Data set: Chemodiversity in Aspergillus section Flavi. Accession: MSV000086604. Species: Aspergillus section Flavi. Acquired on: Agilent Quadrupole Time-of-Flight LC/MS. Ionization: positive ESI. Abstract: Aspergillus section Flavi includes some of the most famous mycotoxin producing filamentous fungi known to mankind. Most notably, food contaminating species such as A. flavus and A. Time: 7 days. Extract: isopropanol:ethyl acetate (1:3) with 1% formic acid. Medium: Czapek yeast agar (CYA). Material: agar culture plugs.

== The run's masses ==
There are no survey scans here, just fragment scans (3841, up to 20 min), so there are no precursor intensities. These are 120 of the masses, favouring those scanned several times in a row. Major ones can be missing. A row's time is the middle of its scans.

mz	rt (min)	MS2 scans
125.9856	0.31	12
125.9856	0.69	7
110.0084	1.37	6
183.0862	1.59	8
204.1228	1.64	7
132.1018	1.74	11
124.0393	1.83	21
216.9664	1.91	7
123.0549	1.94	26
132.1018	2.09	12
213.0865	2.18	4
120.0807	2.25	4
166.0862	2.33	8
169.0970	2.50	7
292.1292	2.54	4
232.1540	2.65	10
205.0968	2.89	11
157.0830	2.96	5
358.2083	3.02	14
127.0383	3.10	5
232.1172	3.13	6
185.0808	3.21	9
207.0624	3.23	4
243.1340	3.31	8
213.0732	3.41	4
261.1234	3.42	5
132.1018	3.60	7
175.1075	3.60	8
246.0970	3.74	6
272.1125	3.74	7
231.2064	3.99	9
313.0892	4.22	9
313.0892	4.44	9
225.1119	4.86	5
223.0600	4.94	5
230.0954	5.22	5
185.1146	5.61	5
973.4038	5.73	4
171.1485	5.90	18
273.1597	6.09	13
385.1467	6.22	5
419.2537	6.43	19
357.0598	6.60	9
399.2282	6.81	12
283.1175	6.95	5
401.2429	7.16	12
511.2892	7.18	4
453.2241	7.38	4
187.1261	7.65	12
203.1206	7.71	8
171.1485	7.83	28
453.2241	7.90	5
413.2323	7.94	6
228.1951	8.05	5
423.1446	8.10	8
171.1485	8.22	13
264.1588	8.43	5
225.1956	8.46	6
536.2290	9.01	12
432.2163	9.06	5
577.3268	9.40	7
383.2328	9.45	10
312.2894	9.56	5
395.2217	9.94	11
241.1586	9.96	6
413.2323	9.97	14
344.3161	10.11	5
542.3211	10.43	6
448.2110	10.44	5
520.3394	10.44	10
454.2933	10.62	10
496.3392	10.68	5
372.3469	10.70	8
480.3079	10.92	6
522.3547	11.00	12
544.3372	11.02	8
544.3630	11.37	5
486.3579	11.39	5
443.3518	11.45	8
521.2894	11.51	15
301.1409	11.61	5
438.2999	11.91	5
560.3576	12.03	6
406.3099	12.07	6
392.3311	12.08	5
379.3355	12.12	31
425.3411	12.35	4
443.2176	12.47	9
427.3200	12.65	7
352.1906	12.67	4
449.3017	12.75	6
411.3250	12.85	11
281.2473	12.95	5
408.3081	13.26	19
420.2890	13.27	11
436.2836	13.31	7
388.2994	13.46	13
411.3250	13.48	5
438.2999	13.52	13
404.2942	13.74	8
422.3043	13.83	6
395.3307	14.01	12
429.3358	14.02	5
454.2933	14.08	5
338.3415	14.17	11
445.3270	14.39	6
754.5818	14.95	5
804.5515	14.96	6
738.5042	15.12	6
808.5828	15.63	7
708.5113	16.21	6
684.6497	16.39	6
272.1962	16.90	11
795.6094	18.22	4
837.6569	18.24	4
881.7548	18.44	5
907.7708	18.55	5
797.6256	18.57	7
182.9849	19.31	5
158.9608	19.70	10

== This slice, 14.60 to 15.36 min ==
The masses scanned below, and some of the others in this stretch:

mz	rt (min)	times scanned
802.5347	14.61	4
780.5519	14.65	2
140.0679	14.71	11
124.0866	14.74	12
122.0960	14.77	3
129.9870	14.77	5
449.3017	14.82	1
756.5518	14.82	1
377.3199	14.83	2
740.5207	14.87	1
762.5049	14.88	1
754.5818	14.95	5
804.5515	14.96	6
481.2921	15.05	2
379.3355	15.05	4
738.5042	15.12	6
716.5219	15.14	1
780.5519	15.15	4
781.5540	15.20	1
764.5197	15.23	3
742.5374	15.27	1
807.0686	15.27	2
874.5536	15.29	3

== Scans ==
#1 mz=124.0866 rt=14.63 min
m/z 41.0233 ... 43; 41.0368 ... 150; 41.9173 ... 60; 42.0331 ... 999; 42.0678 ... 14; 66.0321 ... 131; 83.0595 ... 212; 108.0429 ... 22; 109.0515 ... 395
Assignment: C6H10N3+; most likely C6H9N3 as [M+H]+. No structure assigned. A better scan would help confirm this. Estimated probability 0.93.
Assigned peaks: 83.0595 C4H7N2+ loss of C2H3N; 42.0331 C2H4N+ loss of C4H6N2
Candidates for C6H9N3 [M+H]+, with the chance of each: 2,4,6-trimethyl-1,3,5-triazine, Cc1nc(C)nc(C)n1: 14%; Cyanomethine, Cc1cc(N)nc(C)n1: 8%; 2,5-dimethylpyrimidin-4-amine, Cc1ncc(C)c(N)n1: 3%; other: 75%

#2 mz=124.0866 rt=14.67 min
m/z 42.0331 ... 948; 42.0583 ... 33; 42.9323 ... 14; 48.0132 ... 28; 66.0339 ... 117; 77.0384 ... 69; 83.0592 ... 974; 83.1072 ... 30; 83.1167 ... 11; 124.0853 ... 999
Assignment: The ion is C6H10N3+. A better scan would help confirm this. Estimated probability 0.98.
Assigned peaks: 124.0853 C6H10N3+ (precursor); 66.0339 C4H4N+ loss of C2H6N2; 42.0331 C2H4N+ loss of C4H6N2

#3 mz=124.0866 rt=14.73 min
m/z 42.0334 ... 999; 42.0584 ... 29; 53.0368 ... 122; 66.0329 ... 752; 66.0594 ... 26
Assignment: C6H10N3+; most likely C6H9N3 as [M+H]+. No structure assigned. A better scan would help confirm this. Estimated probability 0.91.
Assigned peaks: 66.0329 C4H4N+ loss of C2H6N2; 42.0334 C2H4N+ loss of C4H6N2
Candidates for C6H9N3 [M+H]+, with the chance of each: 3,3'-Iminobispropanenitrile, N#CCCNCCC#N: 29%; 2,4,6-trimethyl-1,3,5-triazine, Cc1nc(C)nc(C)n1: 16%; Cyanomethine, Cc1cc(N)nc(C)n1: 6%; other: 49%

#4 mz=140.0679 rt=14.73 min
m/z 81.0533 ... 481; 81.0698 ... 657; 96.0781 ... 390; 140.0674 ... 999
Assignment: Ion formula probably C5H11NNaO2+. A better scan would help confirm this.

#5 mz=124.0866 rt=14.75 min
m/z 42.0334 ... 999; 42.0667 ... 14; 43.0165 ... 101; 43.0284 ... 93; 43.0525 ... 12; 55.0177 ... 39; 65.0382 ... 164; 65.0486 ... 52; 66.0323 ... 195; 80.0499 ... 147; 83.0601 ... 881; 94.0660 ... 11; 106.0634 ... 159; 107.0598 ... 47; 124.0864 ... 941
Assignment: The ion is C6H10N3+. Estimated probability 1.00.
Assigned peaks: 124.0864 C6H10N3+ (precursor); 107.0598 C6H7N2+ loss of NH3; 83.0601 C4H7N2+ loss of C2H3N; 80.0499 C5H6N+ loss of CH4N2; 65.0382 C5H5+ loss of CH5N3; 42.0334 C2H4N+ loss of C4H6N2

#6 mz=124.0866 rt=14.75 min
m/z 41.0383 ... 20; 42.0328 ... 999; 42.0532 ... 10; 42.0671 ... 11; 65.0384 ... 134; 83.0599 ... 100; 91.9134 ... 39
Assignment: C6H10N3+; most likely C6H9N3 as [M+H]+. No structure assigned. A better scan would help confirm this. Estimated probability 0.78.
Assigned peaks: 83.0599 C4H7N2+ loss of C2H3N; 65.0384 C5H5+ loss of CH5N3; 42.0328 C2H4N+ loss of C4H6N2
Candidates for C6H9N3 [M+H]+, with the chance of each: 2,4,6-trimethyl-1,3,5-triazine, Cc1nc(C)nc(C)n1: 31%; other: 69%

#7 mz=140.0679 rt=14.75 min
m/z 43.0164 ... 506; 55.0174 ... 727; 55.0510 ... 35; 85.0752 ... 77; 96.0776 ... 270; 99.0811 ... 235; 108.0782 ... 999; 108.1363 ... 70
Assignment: Ion formula probably C5H11NNaO2+. A better scan would help confirm this.

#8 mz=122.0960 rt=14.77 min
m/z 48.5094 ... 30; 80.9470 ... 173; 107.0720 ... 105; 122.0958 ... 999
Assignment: Ion formula probably C8H12N+. A better scan would help confirm this.

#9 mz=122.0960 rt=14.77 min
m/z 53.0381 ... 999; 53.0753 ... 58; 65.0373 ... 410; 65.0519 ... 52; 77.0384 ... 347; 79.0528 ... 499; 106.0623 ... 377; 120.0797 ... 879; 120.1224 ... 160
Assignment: The ion is C8H12N+. A better scan would help confirm this.

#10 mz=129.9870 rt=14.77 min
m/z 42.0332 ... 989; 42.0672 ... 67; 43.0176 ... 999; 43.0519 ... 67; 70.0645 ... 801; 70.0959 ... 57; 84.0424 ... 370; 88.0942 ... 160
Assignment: No formula scored well. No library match.

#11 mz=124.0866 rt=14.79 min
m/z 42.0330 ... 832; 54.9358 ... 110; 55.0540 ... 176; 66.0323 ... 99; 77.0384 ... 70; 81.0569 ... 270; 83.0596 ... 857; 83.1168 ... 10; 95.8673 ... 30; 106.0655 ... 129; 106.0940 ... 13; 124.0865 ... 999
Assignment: The ion is C6H10N3+. Estimated probability 1.00.
Assigned peaks: 124.0865 C6H10N3+ (precursor); 83.0596 C4H7N2+ loss of C2H3N; 55.0540 C4H7+ loss of C2H3N3; 42.0330 C2H4N+ loss of C4H6N2

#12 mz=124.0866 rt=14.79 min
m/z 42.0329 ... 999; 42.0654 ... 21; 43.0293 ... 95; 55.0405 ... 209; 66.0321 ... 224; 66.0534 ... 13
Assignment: [M+H]+ of C6H9N3; best candidate, uncertain: 3,3'-Iminobispropanenitrile, N#CCCNCCC#N. A better scan would help confirm this. Estimated probability 0.61.
Assigned peaks: 42.0329 C2H4N+ loss of C4H6N2
Candidates for C6H9N3 [M+H]+, with the chance of each: 3,3'-Iminobispropanenitrile, N#CCCNCCC#N: 61%; 2,5-dimethylpyrimidin-4-amine, Cc1ncc(C)c(N)n1: 4%; other: 35%

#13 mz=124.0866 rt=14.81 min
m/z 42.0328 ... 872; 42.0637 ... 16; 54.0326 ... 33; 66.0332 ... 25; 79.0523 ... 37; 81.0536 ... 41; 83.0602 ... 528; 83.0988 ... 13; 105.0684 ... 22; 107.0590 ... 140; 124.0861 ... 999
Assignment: The ion is C6H10N3+. A better scan would help confirm this. Estimated probability 0.96.
Assigned peaks: 124.0861 C6H10N3+ (precursor); 83.0602 C4H7N2+ loss of C2H3N; 42.0328 C2H4N+ loss of C4H6N2

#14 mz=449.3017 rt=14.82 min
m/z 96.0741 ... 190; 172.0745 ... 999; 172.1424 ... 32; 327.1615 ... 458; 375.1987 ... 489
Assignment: Ion formula probably C26H37N6O+. Some main peaks are unassigned, so the spectrum may be mixed.

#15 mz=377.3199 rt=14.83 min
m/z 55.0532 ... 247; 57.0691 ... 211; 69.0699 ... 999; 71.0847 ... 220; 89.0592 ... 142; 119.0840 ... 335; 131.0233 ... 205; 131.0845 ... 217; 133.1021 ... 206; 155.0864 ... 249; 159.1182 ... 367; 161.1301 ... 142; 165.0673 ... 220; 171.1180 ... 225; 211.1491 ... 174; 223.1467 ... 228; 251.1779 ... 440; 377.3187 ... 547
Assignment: Ion formula probably C28H41+.

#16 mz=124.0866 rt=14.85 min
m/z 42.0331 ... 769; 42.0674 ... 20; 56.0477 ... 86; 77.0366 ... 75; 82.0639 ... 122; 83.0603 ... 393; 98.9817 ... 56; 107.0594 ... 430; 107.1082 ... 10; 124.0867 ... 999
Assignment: The ion is C6H10N3+. Estimated probability 1.00.
Assigned peaks: 124.0867 C6H10N3+ (precursor); 107.0594 C6H7N2+ loss of NH3; 83.0603 C4H7N2+ loss of C2H3N; 42.0331 C2H4N+ loss of C4H6N2

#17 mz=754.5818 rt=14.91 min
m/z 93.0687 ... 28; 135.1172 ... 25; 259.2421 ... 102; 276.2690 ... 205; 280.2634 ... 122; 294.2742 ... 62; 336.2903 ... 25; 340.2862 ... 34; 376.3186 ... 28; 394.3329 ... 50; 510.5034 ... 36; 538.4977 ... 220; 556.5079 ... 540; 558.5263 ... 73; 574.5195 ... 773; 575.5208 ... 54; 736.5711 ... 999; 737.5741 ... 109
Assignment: Lipid HexCer 37:3;O3 (C43H79NO9, [M+H]+); chains and positions are not fixed. Estimated probability 0.97.
Assigned peaks: 736.5711 C43H78NO8+ loss of H2O; 574.5195 C37H68NO3+; 556.5079 C37H66NO2+; 280.2634 C18H34NO+; 276.2690 C19H34N+; 259.2421 C19H31+

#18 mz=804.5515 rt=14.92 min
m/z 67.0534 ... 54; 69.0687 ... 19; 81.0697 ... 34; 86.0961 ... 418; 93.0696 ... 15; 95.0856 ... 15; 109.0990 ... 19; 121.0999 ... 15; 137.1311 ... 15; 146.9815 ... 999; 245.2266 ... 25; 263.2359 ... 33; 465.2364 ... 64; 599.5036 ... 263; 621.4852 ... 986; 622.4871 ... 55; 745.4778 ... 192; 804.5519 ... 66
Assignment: C44H80NNaO8P+; most likely C44H80NO8P as [M+Na]+. No structure assigned. Estimated probability 0.95. Class: Glycerophospholipids.
Assigned peaks: 804.5519 C44H80NNaO8P+ (precursor); 745.4778 C41H71NaO8P+ loss of C3H9N; 599.5036 C39H67O4+; 465.2364 C23H39NaO6P+; 146.9815 C2H5NaO4P+; 86.0961 C5H12N+; 67.0534 C5H7+

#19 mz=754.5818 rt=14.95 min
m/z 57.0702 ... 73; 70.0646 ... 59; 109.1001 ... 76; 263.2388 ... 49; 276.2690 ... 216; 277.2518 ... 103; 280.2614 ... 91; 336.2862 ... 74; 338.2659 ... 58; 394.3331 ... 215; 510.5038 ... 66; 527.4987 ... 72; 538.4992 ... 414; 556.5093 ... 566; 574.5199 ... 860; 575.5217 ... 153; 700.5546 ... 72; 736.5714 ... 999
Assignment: Lipid HexCer 37:3;O3 (C43H79NO9, [M+H]+); chains and positions are not fixed. Estimated probability 0.94.
Assigned peaks: 736.5714 C43H78NO8+ loss of H2O; 574.5199 C37H68NO3+; 556.5093 C37H66NO2+; 510.5038 C36H64N+; 277.2518 C19H33O+; 276.2690 C19H34N+; 109.1001 C8H13+; 70.0646 C4H8N+; 57.0702 C4H9+

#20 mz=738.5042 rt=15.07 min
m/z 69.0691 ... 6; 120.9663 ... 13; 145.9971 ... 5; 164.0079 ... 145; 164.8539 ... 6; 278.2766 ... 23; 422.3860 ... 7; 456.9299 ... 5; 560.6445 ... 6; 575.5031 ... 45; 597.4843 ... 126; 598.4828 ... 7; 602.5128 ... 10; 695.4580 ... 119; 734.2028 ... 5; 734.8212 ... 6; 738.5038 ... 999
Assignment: C39H74NNaO8P+; most likely C39H74NO8P as [M+Na]+. No structure assigned. Estimated probability 0.92. Class: Glycerophospholipids.
Assigned peaks: 738.5038 C39H74NNaO8P+ (precursor); 598.4828 C38H64NO4+; 575.5031 C37H67O4+; 164.0079 C2H8NNaO4P+; 69.0691 C5H9+

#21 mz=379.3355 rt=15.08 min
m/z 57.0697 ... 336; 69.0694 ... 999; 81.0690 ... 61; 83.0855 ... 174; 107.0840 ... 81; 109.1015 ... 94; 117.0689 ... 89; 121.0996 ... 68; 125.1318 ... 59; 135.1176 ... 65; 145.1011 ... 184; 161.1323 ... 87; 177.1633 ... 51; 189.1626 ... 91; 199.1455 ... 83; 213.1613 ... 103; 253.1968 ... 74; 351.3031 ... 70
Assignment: The ion is C28H43+. Estimated probability 1.00. Class: Steroids and steroid derivatives.
Assigned peaks: 351.3031 C26H39+ loss of C2H4; 189.1626 C14H21+; 177.1633 C13H21+; 161.1323 C12H17+; 145.1011 C11H13+; 135.1176 C10H15+; 125.1318 C9H17+; 117.0689 C9H9+; 109.1015 C8H13+; 83.0855 C6H11+; 81.0690 C6H9+; 69.0694 C5H9+; 57.0697 C4H9+
Candidates, with the chance of each: Ergosterol, CC(C)C(C)C=CC(C)C1CCC2C3=CC=C4CC(O)CCC4(C)C3CCC21C as [M+H-H2O]+: 26%; CC(C)C(C)C=CC(C)C1CCC2C3C(O)C=C4CC(O)CCC4(C)C3CCC12C as [M+H-2H2O]+: 8%; CC1=C(C=CC2=CCCC3(C)C2CCC3C(C)C=CC(C)C(C)C)CC(O)CC1 as [M+H-H2O]+: 4%; ergosta-7,22-diene-3beta,6beta-diol, CC(C)C(C)C=CC(C)C1CCC2C3=CC(O)C4CC(O)CCC4(C)C3CCC21C as [M+H-2H2O]+: 3%; other: 59%

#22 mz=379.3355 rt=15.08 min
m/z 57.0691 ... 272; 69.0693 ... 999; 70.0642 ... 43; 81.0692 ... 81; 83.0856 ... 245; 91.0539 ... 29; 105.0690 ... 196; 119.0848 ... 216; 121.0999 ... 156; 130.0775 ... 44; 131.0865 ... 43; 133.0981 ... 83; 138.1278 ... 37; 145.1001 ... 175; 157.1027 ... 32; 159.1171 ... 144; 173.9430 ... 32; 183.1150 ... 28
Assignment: The ion is C28H43+. Estimated probability 0.99. Class: Steroids and steroid derivatives.
Assigned peaks: 159.1171 C12H15+; 145.1001 C11H13+; 119.0848 C9H11+; 105.0690 C8H9+; 83.0856 C6H11+; 81.0692 C6H9+; 69.0693 C5H9+; 57.0691 C4H9+

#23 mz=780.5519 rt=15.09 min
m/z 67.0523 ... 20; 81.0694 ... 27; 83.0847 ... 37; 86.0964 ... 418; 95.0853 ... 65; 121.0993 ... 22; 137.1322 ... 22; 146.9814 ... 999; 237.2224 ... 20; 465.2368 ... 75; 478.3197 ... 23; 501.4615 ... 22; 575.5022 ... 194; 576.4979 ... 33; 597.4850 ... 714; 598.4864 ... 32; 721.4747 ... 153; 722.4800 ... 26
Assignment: C42H80NNaO8P+; most likely C42H80NO8P as [M+Na]+. No structure assigned. Estimated probability 0.97. Class: Glycerophospholipids.
Assigned peaks: 721.4747 C39H71NaO8P+ loss of C3H9N; 465.2368 C23H39NaO6P+; 146.9814 C2H5NaO4P+; 95.0853 C7H11+; 86.0964 C5H12N+

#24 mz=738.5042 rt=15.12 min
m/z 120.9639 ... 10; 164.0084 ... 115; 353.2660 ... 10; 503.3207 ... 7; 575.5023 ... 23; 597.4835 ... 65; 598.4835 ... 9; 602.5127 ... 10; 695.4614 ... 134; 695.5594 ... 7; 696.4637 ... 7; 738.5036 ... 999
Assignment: C39H74NNaO8P+; most likely C39H74NO8P as [M+Na]+. No structure assigned. Estimated probability 0.91. Class: Glycerophospholipids.
Assigned peaks: 738.5036 C39H74NNaO8P+ (precursor); 695.4614 C37H69NaO8P+ loss of C2H5N; 598.4835 C38H64NO4+; 597.4835 C37H66NaO4+; 353.2660 C19H38NaO4+; 164.0084 C2H8NNaO4P+

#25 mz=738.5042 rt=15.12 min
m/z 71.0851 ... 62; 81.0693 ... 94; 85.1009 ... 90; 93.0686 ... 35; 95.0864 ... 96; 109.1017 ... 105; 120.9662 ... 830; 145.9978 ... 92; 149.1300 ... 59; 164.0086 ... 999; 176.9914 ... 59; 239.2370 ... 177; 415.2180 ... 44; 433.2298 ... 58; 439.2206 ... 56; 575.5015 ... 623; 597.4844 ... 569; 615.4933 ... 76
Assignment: C39H74NNaO8P+; most likely C39H74NO8P as [M+Na]+. No structure assigned. Estimated probability 0.92. Class: Glycerophospholipids.
Assigned peaks: 615.4933 C37H68NaO5+; 439.2206 C21H37NaO6P+; 239.2370 C16H31O+; 176.9914 C3H7NaO5P+; 164.0086 C2H8NNaO4P+; 145.9978 C2H6NNaO3P+; 109.1017 C8H13+; 85.1009 C6H13+; 81.0693 C6H9+; 71.0851 C5H11+

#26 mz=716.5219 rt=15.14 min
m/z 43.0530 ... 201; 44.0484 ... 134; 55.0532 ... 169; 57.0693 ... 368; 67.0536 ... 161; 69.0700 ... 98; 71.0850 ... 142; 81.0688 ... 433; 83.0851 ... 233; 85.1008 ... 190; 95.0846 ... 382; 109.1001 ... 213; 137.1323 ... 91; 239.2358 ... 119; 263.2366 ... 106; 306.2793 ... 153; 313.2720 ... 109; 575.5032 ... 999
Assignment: Appears at about the same time as scan 20, and the two masses fit one molecule, C39H74NO8P, as [M+Na]+ there and [M+H]+ here. Level 3: PE 34:2 | C39H74NO8P | [M+H]+.
Assigned peaks: 575.5032 C37H67O4+; 313.2720 C19H37O3+; 306.2793 C20H36NO+; 263.2366 C18H31O+; 239.2358 C16H31O+; 137.1323 C10H17+; 109.1001 C8H13+; 95.0846 C7H11+; 85.1008 C6H13+; 83.0851 C6H11+; 81.0688 C6H9+; 71.0850 C5H11+; 69.0700 C5H9+; 67.0536 C5H7+; 57.0693 C4H9+; 55.0532 C4H7+; 44.0484 C2H6N+

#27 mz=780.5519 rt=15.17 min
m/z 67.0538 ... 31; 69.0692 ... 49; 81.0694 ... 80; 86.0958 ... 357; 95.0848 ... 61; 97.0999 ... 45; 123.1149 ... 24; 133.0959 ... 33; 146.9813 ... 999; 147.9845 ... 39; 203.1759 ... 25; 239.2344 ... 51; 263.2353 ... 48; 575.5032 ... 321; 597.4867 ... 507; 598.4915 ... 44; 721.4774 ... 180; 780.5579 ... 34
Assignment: C42H80NNaO8P+; most likely C42H80NO8P as [M+Na]+. No structure assigned. Estimated probability 0.96. Class: Glycerophospholipids.
Assigned peaks: 780.5579 C42H80NNaO8P+ (precursor); 721.4774 C39H71NaO8P+ loss of C3H9N; 575.5032 C37H67O4+; 146.9813 C2H5NaO4P+; 95.0848 C7H11+; 86.0958 C5H12N+; 81.0694 C6H9+; 69.0692 C5H9+

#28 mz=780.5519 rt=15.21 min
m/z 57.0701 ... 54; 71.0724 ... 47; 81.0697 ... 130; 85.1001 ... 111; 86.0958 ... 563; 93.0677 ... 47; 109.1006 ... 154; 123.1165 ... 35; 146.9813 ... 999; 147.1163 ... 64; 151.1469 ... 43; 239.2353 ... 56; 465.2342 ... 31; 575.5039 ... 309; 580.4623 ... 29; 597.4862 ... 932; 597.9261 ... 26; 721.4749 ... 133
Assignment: C42H80NNaO8P+; most likely C42H80NO8P as [M+Na]+. No structure assigned. Estimated probability 0.95. Class: Glycerophospholipids.
Assigned peaks: 721.4749 C39H71NaO8P+ loss of C3H9N; 575.5039 C37H67O4+; 151.1469 C11H19+; 147.1163 C11H15+; 146.9813 C2H5NaO4P+; 109.1006 C8H13+; 86.0958 C5H12N+; 85.1001 C6H13+; 81.0697 C6H9+; 57.0701 C4H9+

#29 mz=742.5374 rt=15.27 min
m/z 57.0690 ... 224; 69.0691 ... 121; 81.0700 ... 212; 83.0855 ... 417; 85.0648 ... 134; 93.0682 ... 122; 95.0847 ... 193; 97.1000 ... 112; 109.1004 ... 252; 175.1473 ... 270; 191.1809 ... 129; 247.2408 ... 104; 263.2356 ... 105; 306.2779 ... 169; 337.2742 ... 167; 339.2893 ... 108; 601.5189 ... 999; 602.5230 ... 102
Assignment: PE 36:3, C41H76NO8P, [M+H]+; phosphatidylethanolamine by its class-specific fragments.
Assigned peaks: 601.5189 C39H69O4+; 339.2893 C21H39O3+; 337.2742 C21H37O3+; 306.2779 C20H36NO+; 263.2356 C18H31O+; 247.2408 C18H31+; 175.1473 C13H19+; 109.1004 C8H13+; 97.1000 C7H13+; 95.0847 C7H11+; 85.0648 C5H9O+; 83.0855 C6H11+; 81.0700 C6H9+; 69.0691 C5H9+; 57.0690 C4H9+

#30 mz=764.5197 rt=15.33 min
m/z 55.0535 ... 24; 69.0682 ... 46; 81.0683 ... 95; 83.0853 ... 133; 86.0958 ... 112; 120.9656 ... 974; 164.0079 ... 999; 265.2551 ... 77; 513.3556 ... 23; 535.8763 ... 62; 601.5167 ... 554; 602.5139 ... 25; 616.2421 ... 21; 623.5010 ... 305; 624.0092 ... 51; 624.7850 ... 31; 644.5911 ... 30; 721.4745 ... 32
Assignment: Elutes with scan 29, and together they fit one molecule, C41H76NO8P, as [M+H]+ there and [M+Na]+ here. Lipid PE 36:3 (C41H76NO8P, [M+Na]+); chains and positions are not fixed. Estimated probability 0.92.
Assigned peaks: 164.0079 C2H8NNaO4P+; 86.0958 C5H12N+; 83.0853 C6H11+

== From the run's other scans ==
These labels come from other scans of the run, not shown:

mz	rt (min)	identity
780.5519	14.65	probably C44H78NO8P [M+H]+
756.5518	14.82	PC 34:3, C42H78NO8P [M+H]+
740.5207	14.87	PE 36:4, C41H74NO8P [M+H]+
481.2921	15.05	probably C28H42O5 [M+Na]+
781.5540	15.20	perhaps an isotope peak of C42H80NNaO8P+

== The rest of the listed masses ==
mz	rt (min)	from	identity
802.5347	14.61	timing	probably [M+Na]+ of the molecule that gives 780.5519 (C44H78NO8P)
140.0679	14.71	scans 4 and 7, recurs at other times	tentatively C5H11NNaO2+ (perhaps background, or a peak's tail)
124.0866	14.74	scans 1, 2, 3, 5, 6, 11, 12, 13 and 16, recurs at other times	tentatively 3,3'-Iminobispropanenitrile, C6H9N3 [M+H]+ (perhaps background, or a peak's tail)
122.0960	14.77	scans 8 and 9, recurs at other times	tentatively C8H12N+ (perhaps background, or a peak's tail)
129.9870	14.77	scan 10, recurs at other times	unlabelled (perhaps background, or a peak's tail)
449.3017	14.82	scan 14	tentatively C26H37N6O+ (the spectrum may be mixed)
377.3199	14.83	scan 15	tentatively C28H41+
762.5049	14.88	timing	probably [M+Na]+ of the molecule that gives 740.5207 (PE 36:4)
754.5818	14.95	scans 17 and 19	HexCer 37:3;O3, C43H79NO9 [M+H]+
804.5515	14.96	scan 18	probably C44H80NO8P [M+Na]+
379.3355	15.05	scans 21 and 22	C28H43+
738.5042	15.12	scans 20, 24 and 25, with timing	probably [M+Na]+ of the molecule that gives 716.5219 (PE 34:2)
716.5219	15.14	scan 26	PE 34:2, C39H74NO8P [M+H]+
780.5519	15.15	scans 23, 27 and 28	probably C42H80NO8P [M+Na]+
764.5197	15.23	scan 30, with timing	probably [M+Na]+ of the molecule that gives 742.5374 (PE 36:3)
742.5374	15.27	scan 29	PE 36:3, C41H76NO8P [M+H]+
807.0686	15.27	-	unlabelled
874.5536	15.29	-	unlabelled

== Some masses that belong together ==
- At 14.65 min, 2 masses probably come from one molecule, C44H78NO8P: 780.5519 [M+H]+ and 802.5347 [M+Na]+.
- At 14.87 min, 2 masses probably come from one molecule, PE 36:4 (C41H74NO8P): 740.5207 [M+H]+ and 762.5049 [M+Na]+.
- At 15.14 min, 2 masses probably come from one molecule, PE 34:2 (C39H74NO8P): 716.5219 [M+H]+ and 738.5042 [M+Na]+.
- At 15.27 min, 2 masses probably come from one molecule, PE 36:3 (C41H76NO8P): 742.5374 [M+H]+ and 764.5197 [M+Na]+.